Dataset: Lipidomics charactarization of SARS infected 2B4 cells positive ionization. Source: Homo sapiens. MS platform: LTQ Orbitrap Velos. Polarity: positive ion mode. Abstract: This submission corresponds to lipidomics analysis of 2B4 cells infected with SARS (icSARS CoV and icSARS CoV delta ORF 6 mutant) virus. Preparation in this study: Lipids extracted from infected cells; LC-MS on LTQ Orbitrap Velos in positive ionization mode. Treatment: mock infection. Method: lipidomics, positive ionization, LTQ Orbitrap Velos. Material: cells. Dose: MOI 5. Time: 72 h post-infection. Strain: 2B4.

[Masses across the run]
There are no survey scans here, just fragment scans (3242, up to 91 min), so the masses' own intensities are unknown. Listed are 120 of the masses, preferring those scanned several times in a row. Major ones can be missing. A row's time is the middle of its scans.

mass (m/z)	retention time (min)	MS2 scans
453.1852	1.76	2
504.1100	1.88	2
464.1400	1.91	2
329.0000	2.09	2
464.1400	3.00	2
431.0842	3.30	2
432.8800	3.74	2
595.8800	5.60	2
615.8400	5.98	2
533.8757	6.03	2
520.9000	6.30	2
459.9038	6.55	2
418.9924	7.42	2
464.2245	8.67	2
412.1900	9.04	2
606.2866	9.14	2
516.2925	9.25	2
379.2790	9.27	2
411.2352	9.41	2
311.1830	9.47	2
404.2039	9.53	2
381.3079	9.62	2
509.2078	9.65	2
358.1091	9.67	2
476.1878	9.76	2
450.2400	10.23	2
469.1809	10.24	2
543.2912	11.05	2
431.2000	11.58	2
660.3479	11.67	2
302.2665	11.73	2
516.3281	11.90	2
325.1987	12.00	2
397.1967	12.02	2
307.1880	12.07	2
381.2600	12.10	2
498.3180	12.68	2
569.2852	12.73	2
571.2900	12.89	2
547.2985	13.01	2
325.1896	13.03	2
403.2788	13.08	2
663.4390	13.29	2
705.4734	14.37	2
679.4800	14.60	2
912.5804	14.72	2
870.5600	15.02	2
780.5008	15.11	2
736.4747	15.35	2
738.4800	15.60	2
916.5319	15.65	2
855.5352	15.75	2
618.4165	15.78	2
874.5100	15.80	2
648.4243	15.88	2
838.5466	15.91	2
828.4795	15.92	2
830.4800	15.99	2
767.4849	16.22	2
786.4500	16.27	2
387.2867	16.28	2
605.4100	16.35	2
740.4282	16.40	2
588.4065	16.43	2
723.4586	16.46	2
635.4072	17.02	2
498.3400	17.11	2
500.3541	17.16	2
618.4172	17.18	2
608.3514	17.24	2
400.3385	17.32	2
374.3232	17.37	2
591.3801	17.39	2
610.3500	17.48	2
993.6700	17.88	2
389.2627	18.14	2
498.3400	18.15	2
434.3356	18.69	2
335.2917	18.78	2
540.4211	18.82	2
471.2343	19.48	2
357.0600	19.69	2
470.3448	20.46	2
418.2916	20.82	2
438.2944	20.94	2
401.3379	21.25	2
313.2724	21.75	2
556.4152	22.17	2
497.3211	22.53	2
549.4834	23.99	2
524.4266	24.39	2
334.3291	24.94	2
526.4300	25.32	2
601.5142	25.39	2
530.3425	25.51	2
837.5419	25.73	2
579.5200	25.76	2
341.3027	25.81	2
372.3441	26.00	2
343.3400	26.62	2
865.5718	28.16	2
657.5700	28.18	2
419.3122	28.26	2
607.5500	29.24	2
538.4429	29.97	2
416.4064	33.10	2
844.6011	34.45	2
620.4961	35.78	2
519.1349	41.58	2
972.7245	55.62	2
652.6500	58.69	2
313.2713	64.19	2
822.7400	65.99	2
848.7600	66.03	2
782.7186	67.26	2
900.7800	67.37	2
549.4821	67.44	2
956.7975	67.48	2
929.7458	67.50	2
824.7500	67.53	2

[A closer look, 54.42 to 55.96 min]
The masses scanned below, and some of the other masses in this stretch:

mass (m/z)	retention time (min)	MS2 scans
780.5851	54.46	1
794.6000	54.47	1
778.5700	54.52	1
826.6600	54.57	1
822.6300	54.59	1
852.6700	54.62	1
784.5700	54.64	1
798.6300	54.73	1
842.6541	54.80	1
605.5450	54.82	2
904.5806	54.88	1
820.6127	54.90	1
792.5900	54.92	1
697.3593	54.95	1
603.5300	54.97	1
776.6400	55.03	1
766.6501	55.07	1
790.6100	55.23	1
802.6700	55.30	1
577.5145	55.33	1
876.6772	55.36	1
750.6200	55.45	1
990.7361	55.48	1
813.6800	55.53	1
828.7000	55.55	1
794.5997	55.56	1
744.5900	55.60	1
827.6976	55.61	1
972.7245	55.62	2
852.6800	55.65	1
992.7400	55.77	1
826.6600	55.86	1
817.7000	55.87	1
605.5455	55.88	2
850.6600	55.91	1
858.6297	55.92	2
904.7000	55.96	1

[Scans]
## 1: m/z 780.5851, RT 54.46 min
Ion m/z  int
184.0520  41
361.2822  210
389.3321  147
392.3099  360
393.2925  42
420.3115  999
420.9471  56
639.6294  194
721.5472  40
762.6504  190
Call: Tentatively the lipid PE 40:3 (C45H84NO8P, [M+H-H2O]+).
Peaks: 361.2822 = C20H42O3P+; 639.6294 = C44H81NO+•; 721.5472 = C43H78O6P+

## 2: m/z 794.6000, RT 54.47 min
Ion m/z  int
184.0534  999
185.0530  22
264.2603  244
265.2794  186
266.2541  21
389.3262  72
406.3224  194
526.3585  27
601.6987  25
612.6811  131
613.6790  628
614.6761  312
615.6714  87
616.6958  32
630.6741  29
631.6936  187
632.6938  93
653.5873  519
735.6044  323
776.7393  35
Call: Best ion formula, uncertain: C46H85NO7P+. A better scan would help confirm this.

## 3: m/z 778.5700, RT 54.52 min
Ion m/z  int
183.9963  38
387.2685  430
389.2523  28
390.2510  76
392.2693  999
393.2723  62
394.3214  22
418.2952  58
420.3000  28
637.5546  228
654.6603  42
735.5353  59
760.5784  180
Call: Likely the lipid PE O-40:6 (C45H80NO7P, [M+H]+). A better scan would help confirm this.
Peaks: 637.5546 = C43H73O3+

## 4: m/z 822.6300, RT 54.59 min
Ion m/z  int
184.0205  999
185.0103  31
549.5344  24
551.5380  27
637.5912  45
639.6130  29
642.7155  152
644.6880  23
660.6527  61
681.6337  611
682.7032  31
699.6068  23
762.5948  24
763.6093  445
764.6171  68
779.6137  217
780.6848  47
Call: Best ion formula, uncertain: C48H89NO7P+. A better scan would help confirm this. Some main peaks are unassigned, so the spectrum may be mixed.

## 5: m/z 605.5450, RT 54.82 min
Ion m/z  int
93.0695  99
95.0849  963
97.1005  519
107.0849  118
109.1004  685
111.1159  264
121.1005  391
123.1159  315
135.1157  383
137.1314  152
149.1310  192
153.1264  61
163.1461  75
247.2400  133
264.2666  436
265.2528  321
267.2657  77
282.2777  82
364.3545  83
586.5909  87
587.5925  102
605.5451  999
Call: Ion C39H73O4+, likely [M+H-H2O]+ of C39H74O5; structure open. Class: Glycerolipids.
Peaks: 93.0695 = C7H9+; 95.0849 = C7H11+; 97.1005 = C7H13+; 107.0849 = C8H11+; 109.1004 = C8H13+; 111.1159 = C8H15+; 121.1005 = C9H13+; 123.1159 = C9H15+; 135.1157 = C10H15+; 137.1314 = C10H17+; 149.1310 = C11H17+; 153.1264 = C10H17O+; 163.1461 = C12H19+; 247.2400 = C18H31+; 267.2657 = C18H35O+; 605.5451 = C39H73O4+ precursor

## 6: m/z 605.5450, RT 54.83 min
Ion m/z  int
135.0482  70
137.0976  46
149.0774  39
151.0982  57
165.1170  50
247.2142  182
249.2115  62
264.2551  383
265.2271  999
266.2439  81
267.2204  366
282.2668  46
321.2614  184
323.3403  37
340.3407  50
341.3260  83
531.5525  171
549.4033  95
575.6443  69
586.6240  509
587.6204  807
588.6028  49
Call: Best ion formula, uncertain: C39H73O4+.

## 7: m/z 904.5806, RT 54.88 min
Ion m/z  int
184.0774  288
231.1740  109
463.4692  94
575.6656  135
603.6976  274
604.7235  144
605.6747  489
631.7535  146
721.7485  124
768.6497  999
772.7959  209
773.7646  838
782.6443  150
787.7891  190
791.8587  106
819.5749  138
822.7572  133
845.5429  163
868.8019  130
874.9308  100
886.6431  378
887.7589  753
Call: Best ion formula, uncertain: C47H87NO13P+. A better scan would help confirm this. Some main peaks are unassigned, so the spectrum may be mixed.

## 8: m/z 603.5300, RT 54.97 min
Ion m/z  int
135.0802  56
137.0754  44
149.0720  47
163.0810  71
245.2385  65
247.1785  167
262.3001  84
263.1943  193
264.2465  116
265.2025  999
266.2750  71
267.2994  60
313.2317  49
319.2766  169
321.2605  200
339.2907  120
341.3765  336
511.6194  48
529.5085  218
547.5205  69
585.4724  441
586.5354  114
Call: Best ion formula, uncertain: C39H71O4+.

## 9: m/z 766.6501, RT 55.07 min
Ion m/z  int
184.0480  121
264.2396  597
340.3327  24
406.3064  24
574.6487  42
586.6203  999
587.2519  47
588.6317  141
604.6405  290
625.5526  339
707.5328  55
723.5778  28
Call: Best ion formula, uncertain: C46H88NO7+. A better scan would help confirm this.

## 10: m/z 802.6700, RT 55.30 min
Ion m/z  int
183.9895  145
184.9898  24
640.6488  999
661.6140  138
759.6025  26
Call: Best ion formula, uncertain: C46H92NO9+. A better scan would help confirm this.
Peaks: 640.6488 = C45H84O+•

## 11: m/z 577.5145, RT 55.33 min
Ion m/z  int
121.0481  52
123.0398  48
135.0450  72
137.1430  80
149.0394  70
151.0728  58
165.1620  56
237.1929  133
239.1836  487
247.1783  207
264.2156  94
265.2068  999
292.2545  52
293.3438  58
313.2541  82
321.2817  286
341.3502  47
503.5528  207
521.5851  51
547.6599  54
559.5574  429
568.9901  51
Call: Best ion formula, uncertain: C37H69O4+. A better scan would help confirm this.

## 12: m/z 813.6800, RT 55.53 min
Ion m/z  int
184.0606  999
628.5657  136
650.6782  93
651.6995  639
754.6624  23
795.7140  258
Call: Best ion formula, uncertain: C47H94N2O6P+. A better scan would help confirm this.

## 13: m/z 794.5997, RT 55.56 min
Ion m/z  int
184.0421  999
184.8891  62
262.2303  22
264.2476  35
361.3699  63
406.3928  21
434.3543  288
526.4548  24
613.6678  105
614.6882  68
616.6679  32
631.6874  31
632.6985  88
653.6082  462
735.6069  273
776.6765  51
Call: Best ion formula, uncertain: C46H85NO7P+. A better scan would help confirm this.

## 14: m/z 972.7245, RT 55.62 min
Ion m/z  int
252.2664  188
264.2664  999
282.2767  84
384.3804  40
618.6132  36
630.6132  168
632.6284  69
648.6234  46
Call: Ion C54H102NO13+, likely [M+H]+ of C54H101NO13; structure open. Class: Sphingolipids.
Peaks: 252.2664 = C17H34N+; 264.2664 = C18H34N+; 282.2767 = C18H36NO+; 384.3804 = C24H50NO2+; 630.6132 = C42H80NO2+; 632.6284 = C42H82NO2+; 648.6234 = C42H82NO3+

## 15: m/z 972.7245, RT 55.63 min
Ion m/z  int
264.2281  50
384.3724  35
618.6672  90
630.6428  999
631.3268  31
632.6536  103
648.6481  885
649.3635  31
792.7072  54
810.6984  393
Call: The ion is C54H102NO13+. A better scan would help confirm this.

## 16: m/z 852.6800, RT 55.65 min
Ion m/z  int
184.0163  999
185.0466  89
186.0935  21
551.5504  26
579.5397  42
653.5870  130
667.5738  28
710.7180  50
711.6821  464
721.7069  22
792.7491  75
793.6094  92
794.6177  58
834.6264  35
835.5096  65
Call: Best ion formula, uncertain: C50H95NO7P+. A better scan would help confirm this.

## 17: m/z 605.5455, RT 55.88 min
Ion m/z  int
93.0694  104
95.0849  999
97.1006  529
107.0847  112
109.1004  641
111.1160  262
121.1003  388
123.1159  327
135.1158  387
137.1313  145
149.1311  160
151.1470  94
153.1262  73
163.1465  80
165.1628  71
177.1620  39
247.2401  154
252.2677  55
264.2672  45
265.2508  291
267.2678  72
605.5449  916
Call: Ion C39H73O4+, likely [M+H-H2O]+ of C39H74O5; structure open. Class: Glycerolipids.
Peaks: 93.0694 = C7H9+; 95.0849 = C7H11+; 97.1006 = C7H13+; 107.0847 = C8H11+; 109.1004 = C8H13+; 111.1160 = C8H15+; 121.1003 = C9H13+; 123.1159 = C9H15+; 135.1158 = C10H15+; 137.1313 = C10H17+; 149.1311 = C11H17+; 151.1470 = C11H19+; 153.1262 = C10H17O+; 163.1465 = C12H19+; 165.1628 = C12H21+; 247.2401 = C18H31+; 265.2508 = C18H33O+; 267.2678 = C18H35O+; 605.5449 = C39H73O4+ precursor

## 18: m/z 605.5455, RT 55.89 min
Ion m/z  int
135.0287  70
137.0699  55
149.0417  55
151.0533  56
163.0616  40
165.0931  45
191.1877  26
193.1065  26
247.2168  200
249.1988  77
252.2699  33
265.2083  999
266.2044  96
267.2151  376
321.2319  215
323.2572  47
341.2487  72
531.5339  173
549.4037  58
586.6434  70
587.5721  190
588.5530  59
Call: Best ion formula, uncertain: C39H73O4+. A better scan would help confirm this.

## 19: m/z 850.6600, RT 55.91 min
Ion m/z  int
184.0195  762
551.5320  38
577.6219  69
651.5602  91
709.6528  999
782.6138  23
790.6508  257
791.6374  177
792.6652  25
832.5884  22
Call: Best ion formula, uncertain: C50H93NO7P+. A better scan would help confirm this.

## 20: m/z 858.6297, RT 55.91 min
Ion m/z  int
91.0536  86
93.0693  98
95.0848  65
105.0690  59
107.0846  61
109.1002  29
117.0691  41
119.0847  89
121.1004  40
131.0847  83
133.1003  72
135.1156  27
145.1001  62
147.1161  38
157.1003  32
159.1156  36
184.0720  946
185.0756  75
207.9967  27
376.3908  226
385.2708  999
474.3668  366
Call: The ion is C51H89NO7P+. Class: Glycerophospholipids.
Peaks: 91.0536 = C7H7+; 93.0693 = C7H9+; 95.0848 = C7H11+; 105.0690 = C8H9+; 107.0846 = C8H11+; 117.0691 = C9H9+; 119.0847 = C9H11+; 121.1004 = C9H13+; 131.0847 = C10H11+; 133.1003 = C10H13+; 145.1001 = C11H13+; 184.0720 = C5H15NO4P+; 376.3908 = C26H50N+

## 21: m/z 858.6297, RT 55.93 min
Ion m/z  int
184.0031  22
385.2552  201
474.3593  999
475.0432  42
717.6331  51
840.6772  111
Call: The ion is C51H89NO7P+. Class: Glycerophospholipids. A better scan would help confirm this.

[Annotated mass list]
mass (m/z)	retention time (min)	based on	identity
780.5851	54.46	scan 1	tentatively PE 40:3, C45H84NO8P [M+H-H2O]+
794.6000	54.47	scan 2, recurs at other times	tentatively C46H85NO7P+ (perhaps background, or a peak's tail)
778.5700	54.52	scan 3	likely PE O-40:6, C45H80NO7P [M+H]+
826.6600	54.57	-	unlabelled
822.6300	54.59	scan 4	tentatively C48H89NO7P+ (the spectrum may be mixed)
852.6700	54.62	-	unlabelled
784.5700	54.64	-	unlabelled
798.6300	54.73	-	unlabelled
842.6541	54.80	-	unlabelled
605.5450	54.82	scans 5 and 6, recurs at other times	probably C39H74O5 [M+H-H2O]+ (perhaps background, or a peak's tail)
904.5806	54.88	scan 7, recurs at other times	tentatively C47H87NO13P+ (the spectrum may be mixed) (perhaps background, or a peak's tail)
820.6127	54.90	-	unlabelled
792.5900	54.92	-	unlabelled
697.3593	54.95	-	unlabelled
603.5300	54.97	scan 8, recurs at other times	tentatively C39H71O4+ (perhaps background, or a peak's tail)
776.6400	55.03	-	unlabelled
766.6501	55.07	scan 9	tentatively C46H88NO7+
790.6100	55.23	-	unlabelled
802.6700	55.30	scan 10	tentatively C46H92NO9+
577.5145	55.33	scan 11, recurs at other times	tentatively C37H69O4+ (perhaps background, or a peak's tail)
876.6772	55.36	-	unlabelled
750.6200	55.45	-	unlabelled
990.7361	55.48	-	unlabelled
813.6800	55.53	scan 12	tentatively C47H94N2O6P+
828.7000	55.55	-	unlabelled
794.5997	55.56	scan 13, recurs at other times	tentatively C46H85NO7P+ (perhaps background, or a peak's tail)
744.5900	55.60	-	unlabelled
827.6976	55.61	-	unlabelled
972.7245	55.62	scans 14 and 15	probably C54H101NO13 [M+H]+
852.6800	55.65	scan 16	tentatively C50H95NO7P+
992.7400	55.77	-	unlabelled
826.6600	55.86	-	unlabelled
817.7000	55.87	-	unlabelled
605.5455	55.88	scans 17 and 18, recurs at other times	probably C39H74O5 [M+H-H2O]+ (perhaps background, or a peak's tail)
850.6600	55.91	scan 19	tentatively C50H93NO7P+
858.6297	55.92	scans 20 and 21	C51H89NO7P+
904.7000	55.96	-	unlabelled